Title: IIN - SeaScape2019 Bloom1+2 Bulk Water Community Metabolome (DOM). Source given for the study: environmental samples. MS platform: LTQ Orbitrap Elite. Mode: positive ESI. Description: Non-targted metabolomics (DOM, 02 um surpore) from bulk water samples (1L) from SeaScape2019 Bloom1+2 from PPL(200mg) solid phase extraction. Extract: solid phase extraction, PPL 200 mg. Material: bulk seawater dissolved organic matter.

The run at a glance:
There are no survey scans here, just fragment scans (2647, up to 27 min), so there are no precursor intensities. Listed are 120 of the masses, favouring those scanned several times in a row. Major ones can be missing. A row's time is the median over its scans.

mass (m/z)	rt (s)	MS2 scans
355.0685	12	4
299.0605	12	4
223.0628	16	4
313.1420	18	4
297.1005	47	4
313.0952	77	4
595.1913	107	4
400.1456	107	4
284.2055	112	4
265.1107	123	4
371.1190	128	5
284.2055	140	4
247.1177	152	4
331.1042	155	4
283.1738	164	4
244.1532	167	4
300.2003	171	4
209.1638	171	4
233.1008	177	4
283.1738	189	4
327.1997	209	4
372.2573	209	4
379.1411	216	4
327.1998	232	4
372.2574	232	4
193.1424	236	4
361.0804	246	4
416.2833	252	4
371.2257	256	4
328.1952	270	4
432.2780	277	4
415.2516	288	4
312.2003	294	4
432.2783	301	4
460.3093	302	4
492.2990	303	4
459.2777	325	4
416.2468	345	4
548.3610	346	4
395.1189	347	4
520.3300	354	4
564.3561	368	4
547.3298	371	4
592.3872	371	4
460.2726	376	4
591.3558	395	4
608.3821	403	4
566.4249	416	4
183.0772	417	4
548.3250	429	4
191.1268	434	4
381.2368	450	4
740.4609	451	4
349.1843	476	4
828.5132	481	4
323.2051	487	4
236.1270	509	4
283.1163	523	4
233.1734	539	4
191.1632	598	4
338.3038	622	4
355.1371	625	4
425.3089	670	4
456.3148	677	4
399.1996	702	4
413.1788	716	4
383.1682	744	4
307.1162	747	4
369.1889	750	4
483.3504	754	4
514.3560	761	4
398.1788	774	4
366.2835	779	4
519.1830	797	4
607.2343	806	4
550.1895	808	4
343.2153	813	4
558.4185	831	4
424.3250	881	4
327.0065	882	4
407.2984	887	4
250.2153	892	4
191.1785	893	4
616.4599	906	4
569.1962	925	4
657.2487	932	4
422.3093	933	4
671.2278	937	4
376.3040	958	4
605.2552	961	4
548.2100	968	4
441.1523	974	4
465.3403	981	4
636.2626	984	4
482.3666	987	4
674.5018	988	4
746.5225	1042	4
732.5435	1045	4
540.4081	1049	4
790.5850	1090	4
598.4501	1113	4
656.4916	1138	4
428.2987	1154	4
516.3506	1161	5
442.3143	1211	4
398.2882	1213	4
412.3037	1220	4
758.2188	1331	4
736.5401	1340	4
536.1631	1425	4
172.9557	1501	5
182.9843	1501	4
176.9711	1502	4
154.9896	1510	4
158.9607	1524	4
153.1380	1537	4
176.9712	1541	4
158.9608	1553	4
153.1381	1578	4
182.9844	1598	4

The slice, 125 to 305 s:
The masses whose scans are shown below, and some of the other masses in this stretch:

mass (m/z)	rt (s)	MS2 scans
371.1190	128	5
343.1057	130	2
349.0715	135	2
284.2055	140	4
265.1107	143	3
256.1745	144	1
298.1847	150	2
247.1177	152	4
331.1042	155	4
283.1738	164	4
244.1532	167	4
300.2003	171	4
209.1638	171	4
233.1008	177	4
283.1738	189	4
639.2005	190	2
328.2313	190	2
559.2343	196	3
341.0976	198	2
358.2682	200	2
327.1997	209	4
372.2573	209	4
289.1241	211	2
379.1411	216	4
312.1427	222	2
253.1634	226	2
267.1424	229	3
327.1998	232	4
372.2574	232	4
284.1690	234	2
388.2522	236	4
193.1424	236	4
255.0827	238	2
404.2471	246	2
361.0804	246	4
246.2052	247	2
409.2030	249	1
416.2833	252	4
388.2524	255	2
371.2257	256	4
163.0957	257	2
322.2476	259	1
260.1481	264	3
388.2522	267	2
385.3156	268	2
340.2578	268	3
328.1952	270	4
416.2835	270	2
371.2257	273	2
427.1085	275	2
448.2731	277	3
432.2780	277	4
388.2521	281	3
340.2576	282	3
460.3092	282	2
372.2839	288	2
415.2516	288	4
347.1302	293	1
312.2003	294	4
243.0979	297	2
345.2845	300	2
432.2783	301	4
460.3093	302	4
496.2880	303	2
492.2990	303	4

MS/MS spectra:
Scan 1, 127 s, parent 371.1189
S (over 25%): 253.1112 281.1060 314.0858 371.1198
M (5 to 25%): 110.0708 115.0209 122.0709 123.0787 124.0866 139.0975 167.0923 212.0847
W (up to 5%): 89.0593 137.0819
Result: Small ions: 167.0923 C7H11N4O+, 139.0975 C6H11N4+, 137.0819 C6H9N4+, 124.0866 C6H10N3+, 122.0709 C6H8N3+, 110.0708 C5H8N3+, 89.0593 C4H9O2+. Ranked ion formulas (unconfirmed): C15H23N4O3S2+ 0.28. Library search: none.

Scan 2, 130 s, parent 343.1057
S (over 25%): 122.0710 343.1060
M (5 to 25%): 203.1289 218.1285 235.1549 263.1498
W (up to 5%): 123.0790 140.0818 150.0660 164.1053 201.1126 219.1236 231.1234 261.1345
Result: Neutral losses: SO3 to 263.1498. Small ions: 122.0710 C6H8N3+. Ranked ion formulas (unconfirmed): C13H19N4O5S+ 0.32. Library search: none.

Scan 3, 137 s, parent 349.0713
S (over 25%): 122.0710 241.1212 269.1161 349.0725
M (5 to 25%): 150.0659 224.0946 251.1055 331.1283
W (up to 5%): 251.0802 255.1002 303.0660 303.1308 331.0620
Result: Neutral losses: SO3 to 269.1161. Small ions: 122.0710 C6H8N3+. Ranked ion formulas (unconfirmed): C12H18ClN4O4S+ 0.16. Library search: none.

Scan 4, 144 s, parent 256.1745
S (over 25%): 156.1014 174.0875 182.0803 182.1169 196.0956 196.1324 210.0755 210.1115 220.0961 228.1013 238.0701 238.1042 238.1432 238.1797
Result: No formula scored well. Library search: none.

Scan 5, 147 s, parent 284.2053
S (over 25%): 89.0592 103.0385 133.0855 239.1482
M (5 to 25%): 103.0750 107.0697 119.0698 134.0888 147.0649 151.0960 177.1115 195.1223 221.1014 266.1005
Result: Likely formula C12H26O6 ([M+NH4]+, ion C12H30NO6+).
Annotated peaks:
- 239.1482 C10H23O6+
- 195.1223 C8H19O5+
- 151.0960 C6H15O4+
- 147.0649 C6H11O4+
- 133.0855 C6H13O3+
- 119.0698 C5H11O3+
- 107.0697 C4H11O3+
- 103.0750 C5H11O2+
- 103.0385 C4H7O3+
- 89.0592 C4H9O2+

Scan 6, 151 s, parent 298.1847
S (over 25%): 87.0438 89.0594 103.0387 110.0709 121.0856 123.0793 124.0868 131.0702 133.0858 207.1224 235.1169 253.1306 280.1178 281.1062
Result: Likely formula C12H24O7 ([M+NH4]+, ion C12H28NO7+).
Annotated peaks:
- 235.1169 C10H19O6+
- 207.1224 C9H19O5+
- 133.0858 C6H13O3+
- 131.0702 C6H11O3+
- 123.0793 C8H11O+
- 121.0856 C5H13O3+
- 103.0387 C4H7O3+
- 89.0594 C4H9O2+
- 87.0438 C4H7O2+
Chance of each structure for C12H24O7 [M+NH4]+:
- 0.26 CCOC(=O)COCCOCCOCCOCCO
- 0.74 something else

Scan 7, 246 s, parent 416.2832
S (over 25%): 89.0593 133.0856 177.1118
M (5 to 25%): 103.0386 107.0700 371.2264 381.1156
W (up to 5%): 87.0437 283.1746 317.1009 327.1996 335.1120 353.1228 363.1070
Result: Likely formula C18H38O9 ([M+NH4]+, ion C18H42NO9+). Class: Organooxygen compounds.
Annotated peaks:
- 371.2264 C16H35O9+
- 327.1996 C14H31O8+
- 283.1746 C12H27O7+
- 177.1118 C8H17O4+
- 133.0856 C6H13O3+
- 107.0700 C4H11O3+
- 103.0386 C4H7O3+
- 89.0593 C4H9O2+
Chance of each structure for C18H38O9 [M+NH4]+:
- 0.41 3,6,9,12,15,18,21,24-octaoxahexacosan-1-ol, CCOCCOCCOCCOCCOCCOCCOCCOCCO
- 0.59 something else

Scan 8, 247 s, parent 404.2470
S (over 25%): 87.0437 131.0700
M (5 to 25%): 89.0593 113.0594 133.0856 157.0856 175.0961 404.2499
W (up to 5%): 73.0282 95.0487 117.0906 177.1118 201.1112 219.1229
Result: Small ions: 157.0856 C8H13O3+, 133.0856 C6H13O3+, 131.0700 C6H11O3+, 113.0594 C6H9O2+, 89.0593 C4H9O2+, 87.0437 C4H7O2+. Often a marker: 133.0856 (polyethylene glycol unit), 89.0593 (polyethylene glycol unit); isomers are possible. No formula scored well. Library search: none.

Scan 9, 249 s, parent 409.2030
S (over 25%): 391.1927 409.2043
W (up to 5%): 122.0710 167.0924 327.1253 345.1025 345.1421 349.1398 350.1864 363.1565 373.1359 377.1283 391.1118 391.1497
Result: Neutral losses: H2O to 391.1927. Small ions: 122.0710 C6H8N3+. No formula scored well. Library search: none.

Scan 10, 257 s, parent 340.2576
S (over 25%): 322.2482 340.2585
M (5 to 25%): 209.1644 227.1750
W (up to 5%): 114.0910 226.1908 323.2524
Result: [M+H]+ of C18H33N3O3, probably O=C1CCCCCNC(=O)CCCCCNC(=O)CCCCCN1.
Annotated peaks:
- 340.2585 C18H34N3O3+ precursor
- 322.2482 C18H32N3O2+
- 227.1750 C12H23N2O2+
- 209.1644 C12H21N2O+
Chance of each structure for C18H33N3O3 [M+H]+:
- 0.75 O=C1CCCCCNC(=O)CCCCCNC(=O)CCCCCN1
- 0.25 something else

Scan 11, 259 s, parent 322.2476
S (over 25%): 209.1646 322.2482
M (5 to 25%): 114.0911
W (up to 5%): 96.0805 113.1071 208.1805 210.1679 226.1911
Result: Tentative composition C18H32N3O2+.
Annotated peaks:
- 322.2482 C18H32N3O2+ precursor
- 226.1911 C12H24N3O+
- 209.1646 C12H21N2O+
- 114.0911 C6H12NO+
- 113.1071 C6H13N2+

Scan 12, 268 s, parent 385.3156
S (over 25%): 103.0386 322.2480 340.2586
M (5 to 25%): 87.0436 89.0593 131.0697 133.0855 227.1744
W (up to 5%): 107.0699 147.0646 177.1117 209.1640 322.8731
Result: Neutral losses: C2H7N to 340.2586. Small ions: 133.0855 C6H13O3+, 131.0697 C6H11O3+, 103.0386 C4H7O3+, 89.0593 C4H9O2+, 87.0436 C4H7O2+. Often a marker: 89.0593 (polyethylene glycol unit); isomers are possible. No formula scored well. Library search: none.

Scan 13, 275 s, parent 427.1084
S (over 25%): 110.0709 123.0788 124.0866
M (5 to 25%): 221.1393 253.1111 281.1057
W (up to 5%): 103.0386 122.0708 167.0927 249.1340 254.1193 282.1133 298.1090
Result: Small ions: 124.0866 C6H10N3+, 110.0709 C5H8N3+. Often a marker: 110.0709 (histidine immonium); isomers are possible. Ranked ion formulas (unconfirmed): C17H23N4O5S2+ 0.41. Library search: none.

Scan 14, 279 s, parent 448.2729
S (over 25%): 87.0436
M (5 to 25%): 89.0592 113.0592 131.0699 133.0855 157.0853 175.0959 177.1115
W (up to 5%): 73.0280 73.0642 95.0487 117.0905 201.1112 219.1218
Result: Tentative composition C18H42NO11+.
Annotated peaks:
- 177.1115 C8H17O4+
- 175.0959 C8H15O4+
- 157.0853 C8H13O3+
- 133.0855 C6H13O3+
- 131.0699 C6H11O3+
- 113.0592 C6H9O2+
- 89.0592 C4H9O2+
- 87.0436 C4H7O2+

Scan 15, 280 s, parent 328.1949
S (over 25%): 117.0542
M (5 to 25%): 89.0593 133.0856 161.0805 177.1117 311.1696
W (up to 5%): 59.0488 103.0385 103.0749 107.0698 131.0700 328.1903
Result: [M+NH4]+ of C13H26O8, probably COC(=O)COCCOCCOCCOCCOCCO.
Annotated peaks:
- 311.1696 C13H27O8+
- 177.1117 C8H17O4+
- 161.0805 C7H13O4+
- 133.0856 C6H13O3+
- 117.0542 C5H9O3+
- 89.0593 C4H9O2+
Chance of each structure for C13H26O8 [M+NH4]+:
- 0.73 COC(=O)COCCOCCOCCOCCOCCO
- 0.27 something else

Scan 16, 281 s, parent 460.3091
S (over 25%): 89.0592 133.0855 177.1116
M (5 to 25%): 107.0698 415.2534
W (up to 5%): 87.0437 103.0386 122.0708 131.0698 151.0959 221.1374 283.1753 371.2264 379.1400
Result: Tentatively PEG-10EO, CCOCCOCCOCCOCCOCCOCCOCCOCCOCCO (C20H42O10, [M+NH4]+). Class: Organooxygen compounds.
Annotated peaks:
- 415.2534 C18H39O10+
- 177.1116 C8H17O4+
- 133.0855 C6H13O3+
- 107.0698 C4H11O3+
- 103.0386 C4H7O3+
- 89.0592 C4H9O2+
- 87.0437 C4H7O2+
Chance of each structure for C20H42O10 [M+NH4]+:
- 0.53 PEG-10EO, CCOCCOCCOCCOCCOCCOCCOCCOCCOCCO
- 0.47 something else

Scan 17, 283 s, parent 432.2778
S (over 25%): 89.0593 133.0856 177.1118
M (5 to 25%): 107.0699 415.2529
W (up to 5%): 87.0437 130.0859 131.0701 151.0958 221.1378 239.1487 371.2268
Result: [M+NH4]+ of C18H38O10, probably Nonaethylene glycol, OCCOCCOCCOCCOCCOCCOCCOCCOCCO. Class: Organooxygen compounds.
Annotated peaks:
- 415.2529 C18H39O10+
- 177.1118 C8H17O4+
- 133.0856 C6H13O3+
- 107.0699 C4H11O3+
- 89.0593 C4H9O2+
- 87.0437 C4H7O2+
Chance of each structure for C18H38O10 [M+NH4]+:
- 0.88 Nonaethylene glycol, OCCOCCOCCOCCOCCOCCOCCOCCOCCO
- 0.12 something else

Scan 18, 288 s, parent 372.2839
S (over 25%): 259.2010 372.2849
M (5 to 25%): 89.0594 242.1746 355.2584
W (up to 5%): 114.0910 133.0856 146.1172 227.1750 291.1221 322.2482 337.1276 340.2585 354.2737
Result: Likely formula C19H37N3O4 ([M+H]+, ion C19H38N3O4+). Class: Fatty Acyls.
Annotated peaks:
- 372.2849 C19H38N3O4+ precursor
- 355.2584 C19H35N2O4+
- 354.2737 C19H36N3O3+
- 340.2585 C18H34N3O3+
- 322.2482 C18H32N3O2+
- 259.2010 C13H27N2O3+
- 242.1746 C13H24NO3+
- 227.1750 C12H23N2O2+
- 146.1172 C7H16NO2+
- 114.0910 C6H12NO+
Chance of each structure for C19H37N3O4 [M+H]+:
- 0.17 COC(=O)CCCCCNC(=O)CCCCCNC(=O)CCCCCN (in silico)
- 0.83 something else

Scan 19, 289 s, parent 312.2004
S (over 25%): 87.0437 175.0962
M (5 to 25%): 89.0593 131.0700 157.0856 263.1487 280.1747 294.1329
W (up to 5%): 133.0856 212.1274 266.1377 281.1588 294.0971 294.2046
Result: Likely formula C13H26O7 ([M+NH4]+, ion C13H30NO7+).
Annotated peaks:
- 280.1747 C12H26NO6+
- 263.1487 C12H23O6+
- 212.1274 C11H18NO3+
- 157.0856 C8H13O3+
- 133.0856 C6H13O3+
- 131.0700 C6H11O3+
- 89.0593 C4H9O2+
- 87.0437 C4H7O2+
Chance of each structure for C13H26O7 [M+NH4]+:
- 0.18 COCCOCCOCCOCCOCCOC(C)=O
- 0.07 2-methoxy-1,4,7,10,13,16-hexaoxacyclooctadecane, COC1COCCOCCOCCOCCOCCO1
- 0.03 COCCOCCOCCOCCOCCOCC=O
- 0.72 something else

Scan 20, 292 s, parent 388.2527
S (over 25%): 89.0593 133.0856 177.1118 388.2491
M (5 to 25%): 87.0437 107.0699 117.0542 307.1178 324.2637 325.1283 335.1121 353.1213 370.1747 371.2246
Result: Small ions: 133.0856 C6H13O3+, 117.0542 C5H9O3+, 107.0699 C4H11O3+, 89.0593 C4H9O2+, 87.0437 C4H7O2+. Often a marker: 133.0856 (polyethylene glycol unit), 89.0593 (polyethylene glycol unit); isomers are possible. No formula scored well. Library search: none.

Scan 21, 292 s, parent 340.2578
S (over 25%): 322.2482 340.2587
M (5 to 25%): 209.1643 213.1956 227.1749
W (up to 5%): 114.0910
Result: [M+H]+ of C18H33N3O3, probably O=C1CCCCCNC(=O)CCCCCNC(=O)CCCCCN1. Class: Lactams.
Annotated peaks:
- 340.2587 C18H34N3O3+ precursor
- 322.2482 C18H32N3O2+
- 227.1749 C12H23N2O2+
- 213.1956 C12H25N2O+
- 209.1643 C12H21N2O+
Chance of each structure for C18H33N3O3 [M+H]+:
- 0.74 O=C1CCCCCNC(=O)CCCCCNC(=O)CCCCCN1
- 0.26 something else

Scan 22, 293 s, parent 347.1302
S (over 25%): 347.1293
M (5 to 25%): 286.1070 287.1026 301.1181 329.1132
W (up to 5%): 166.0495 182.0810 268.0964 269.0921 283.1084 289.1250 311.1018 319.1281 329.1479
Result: Likely calcium adduct ion: CaC13H27N2O4S+.

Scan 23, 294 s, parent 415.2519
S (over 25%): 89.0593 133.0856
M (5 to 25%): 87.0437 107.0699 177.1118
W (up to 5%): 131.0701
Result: C18H38O10, seen as [M+H]+; assigned to Nonaethylene glycol, OCCOCCOCCOCCOCCOCCOCCOCCOCCO. Class: Organooxygen compounds.
Annotated peaks:
- 177.1118 C8H17O4+
- 133.0856 C6H13O3+
- 107.0699 C4H11O3+
- 89.0593 C4H9O2+
- 87.0437 C4H7O2+
Chance of each structure for C18H38O10 [M+H]+:
- 0.92 Nonaethylene glycol, OCCOCCOCCOCCOCCOCCOCCOCCOCCO
- 0.08 something else

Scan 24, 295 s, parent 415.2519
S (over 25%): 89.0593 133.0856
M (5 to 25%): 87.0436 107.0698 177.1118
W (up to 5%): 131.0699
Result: C18H38O10, seen as [M+H]+; assigned to Nonaethylene glycol, OCCOCCOCCOCCOCCOCCOCCOCCOCCO. Class: Organooxygen compounds.
Annotated peaks:
- 177.1118 C8H17O4+
- 133.0856 C6H13O3+
- 107.0698 C4H11O3+
- 89.0593 C4H9O2+
- 87.0436 C4H7O2+
Chance of each structure for C18H38O10 [M+H]+:
- 0.92 Nonaethylene glycol, OCCOCCOCCOCCOCCOCCOCCOCCOCCO
- 0.08 something else

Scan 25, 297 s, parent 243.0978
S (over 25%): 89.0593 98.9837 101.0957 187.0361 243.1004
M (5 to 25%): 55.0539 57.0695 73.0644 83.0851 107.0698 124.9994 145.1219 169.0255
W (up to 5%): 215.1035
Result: Tentatively 2-(2-butoxyethoxy)ethyl dihydrogen phosphate, CCCCOCCOCCOP(=O)(O)O (C8H19O6P, [M+H]+). Class: Organic phosphoric acids and derivatives.
Annotated peaks:
- 243.1004 C8H20O6P+ precursor
- 215.1035 C7H20O5P+
- 187.0361 C4H12O6P+
- 169.0255 C4H10O5P+
- 145.1219 C8H17O2+
- 124.9994 C2H6O4P+
- 107.0698 C4H11O3+
- 101.0957 C6H13O+
- 98.9837 H4O4P+
- 89.0593 C4H9O2+
- 83.0851 C6H11+
- 73.0644 C4H9O+
- 57.0695 C4H9+
- 55.0539 C4H7+
Chance of each structure for C8H19O6P [M+H]+:
- 0.67 2-(2-butoxyethoxy)ethyl dihydrogen phosphate, CCCCOCCOCCOP(=O)(O)O
- 0.33 something else

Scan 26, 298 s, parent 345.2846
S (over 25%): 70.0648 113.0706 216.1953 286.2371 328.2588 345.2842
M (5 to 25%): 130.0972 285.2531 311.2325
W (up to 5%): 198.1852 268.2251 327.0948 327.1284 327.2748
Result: The ion is C17H37N4O3+.
Annotated peaks:
- 345.2842 C17H37N4O3+ precursor
- 328.2588 C17H34N3O3+
- 286.2371 C16H32NO3+
- 285.2531 C16H33N2O2+
- 216.1953 C12H26NO2+
- 198.1852 C12H24NO+
- 130.0972 C5H12N3O+
- 113.0706 C5H9N2O+
- 70.0648 C4H8N+

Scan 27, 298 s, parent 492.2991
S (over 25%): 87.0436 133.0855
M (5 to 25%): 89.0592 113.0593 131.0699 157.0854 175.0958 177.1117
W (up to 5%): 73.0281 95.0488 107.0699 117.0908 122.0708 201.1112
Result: [M+NH4]+ of C20H42O12; a weak lead is OCCOCCOCCOCCOCCOOCCOCCOCCOCCOCCO or something close to it.
Annotated peaks:
- 177.1117 C8H17O4+
- 175.0958 C8H15O4+
- 157.0854 C8H13O3+
- 133.0855 C6H13O3+
- 131.0699 C6H11O3+
- 117.0908 C6H13O2+
- 113.0593 C6H9O2+
- 95.0488 C6H7O+
- 89.0592 C4H9O2+
- 87.0436 C4H7O2+
Chance of each structure for C20H42O12 [M+NH4]+:
- 0.20 OCCOCCOCCOCCOCCOOCCOCCOCCOCCOCCO
- 0.80 something else

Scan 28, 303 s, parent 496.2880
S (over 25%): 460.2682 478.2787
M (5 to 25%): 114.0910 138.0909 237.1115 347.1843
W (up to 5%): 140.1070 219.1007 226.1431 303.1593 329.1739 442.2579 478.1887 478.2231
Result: Likely formula C26H41NO8 ([M+H]+, ion C26H42NO8+).
Annotated peaks:
- 478.2787 C26H40NO7+
- 460.2682 C26H38NO6+
- 442.2579 C26H36NO5+
- 347.1843 C20H27O5+
- 237.1115 C13H17O4+
- 138.0909 C8H12NO+
- 114.0910 C6H12NO+

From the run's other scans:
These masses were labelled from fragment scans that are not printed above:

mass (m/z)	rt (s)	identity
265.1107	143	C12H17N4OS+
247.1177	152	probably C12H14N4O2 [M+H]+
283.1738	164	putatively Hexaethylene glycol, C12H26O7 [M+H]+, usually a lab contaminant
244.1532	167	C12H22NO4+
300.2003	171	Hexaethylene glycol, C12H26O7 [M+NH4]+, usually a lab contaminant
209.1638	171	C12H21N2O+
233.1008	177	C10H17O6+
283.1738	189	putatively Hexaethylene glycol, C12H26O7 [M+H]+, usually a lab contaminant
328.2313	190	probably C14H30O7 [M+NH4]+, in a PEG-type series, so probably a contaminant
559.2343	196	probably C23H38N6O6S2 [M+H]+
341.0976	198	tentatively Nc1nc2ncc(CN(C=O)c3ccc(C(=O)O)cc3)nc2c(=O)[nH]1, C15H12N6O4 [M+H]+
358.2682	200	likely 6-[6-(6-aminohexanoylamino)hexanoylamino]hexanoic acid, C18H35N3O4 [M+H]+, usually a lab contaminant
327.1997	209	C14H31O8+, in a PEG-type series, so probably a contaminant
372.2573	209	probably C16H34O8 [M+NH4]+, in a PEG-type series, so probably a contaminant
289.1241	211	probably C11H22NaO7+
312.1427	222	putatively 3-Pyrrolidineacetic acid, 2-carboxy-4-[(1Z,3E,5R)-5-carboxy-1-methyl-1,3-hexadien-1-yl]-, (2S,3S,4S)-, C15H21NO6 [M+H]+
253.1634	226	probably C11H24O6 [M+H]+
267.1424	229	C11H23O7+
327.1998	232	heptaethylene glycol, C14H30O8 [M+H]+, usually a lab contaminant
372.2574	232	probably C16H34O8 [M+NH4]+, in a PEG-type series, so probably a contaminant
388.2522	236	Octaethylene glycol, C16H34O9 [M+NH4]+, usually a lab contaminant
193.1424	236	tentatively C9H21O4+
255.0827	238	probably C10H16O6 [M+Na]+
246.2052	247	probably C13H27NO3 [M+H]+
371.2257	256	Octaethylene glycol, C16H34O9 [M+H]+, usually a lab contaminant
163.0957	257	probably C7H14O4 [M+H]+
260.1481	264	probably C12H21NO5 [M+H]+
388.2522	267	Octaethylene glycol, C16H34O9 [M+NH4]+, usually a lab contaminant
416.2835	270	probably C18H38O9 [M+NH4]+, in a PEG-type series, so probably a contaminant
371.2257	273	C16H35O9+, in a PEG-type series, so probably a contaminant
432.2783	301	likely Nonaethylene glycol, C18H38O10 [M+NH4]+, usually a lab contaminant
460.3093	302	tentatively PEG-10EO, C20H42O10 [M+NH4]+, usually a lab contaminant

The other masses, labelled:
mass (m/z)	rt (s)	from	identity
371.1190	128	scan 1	unknown
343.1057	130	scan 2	unknown
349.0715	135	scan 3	unknown
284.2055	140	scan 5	probably C12H26O6 [M+NH4]+, in a PEG-type series, so probably a contaminant
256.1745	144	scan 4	unknown
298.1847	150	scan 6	probably C12H24O7 [M+NH4]+
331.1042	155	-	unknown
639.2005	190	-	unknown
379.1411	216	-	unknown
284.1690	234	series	likely an ethoxylated polymer, one of a series with steps of C2H4O
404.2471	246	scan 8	unknown
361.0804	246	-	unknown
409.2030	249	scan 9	unknown
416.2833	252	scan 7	probably C18H38O9 [M+NH4]+, in a PEG-type series, so probably a contaminant
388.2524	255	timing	probably [M+NH4]+ of the molecule that gives 371.2257 (Octaethylene glycol), usually a lab contaminant
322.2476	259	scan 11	tentatively C18H32N3O2+
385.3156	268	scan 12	unknown
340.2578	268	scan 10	likely O=C1CCCCCNC(=O)CCCCCNC(=O)CCCCCN1, C18H33N3O3 [M+H]+, usually a lab contaminant
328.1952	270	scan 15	likely COC(=O)COCCOCCOCCOCCOCCO, C13H26O8 [M+NH4]+, usually a lab contaminant
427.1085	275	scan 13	unknown
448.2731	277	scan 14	tentatively C18H42NO11+
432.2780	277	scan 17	likely Nonaethylene glycol, C18H38O10 [M+NH4]+, usually a lab contaminant
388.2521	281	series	likely an ethoxylated polymer, one of a series with steps of C2H4O
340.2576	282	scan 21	likely O=C1CCCCCNC(=O)CCCCCNC(=O)CCCCCN1, C18H33N3O3 [M+H]+, usually a lab contaminant
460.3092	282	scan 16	tentatively PEG-10EO, C20H42O10 [M+NH4]+, usually a lab contaminant
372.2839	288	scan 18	probably C19H37N3O4 [M+H]+
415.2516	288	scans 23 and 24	Nonaethylene glycol, C18H38O10 [M+H]+, usually a lab contaminant
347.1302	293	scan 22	probably a calcium adduct ion
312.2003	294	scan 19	probably C13H26O7 [M+NH4]+
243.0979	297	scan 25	tentatively 2-(2-butoxyethoxy)ethyl dihydrogen phosphate, C8H19O6P [M+H]+, usually a lab contaminant
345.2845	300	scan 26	C17H37N4O3+
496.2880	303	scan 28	probably C26H41NO8 [M+H]+
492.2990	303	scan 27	tentatively OCCOCCOCCOCCOCCOOCCOCCOCCOCCOCCO or an isomer, C20H42O12 [M+NH4]+, usually a lab contaminant

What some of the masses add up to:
- At 256 s, 2 masses probably come from one molecule, Octaethylene glycol (C16H34O9), usually a lab contaminant: 371.2257 [M+H]+ and 388.2524 [M+NH4]+.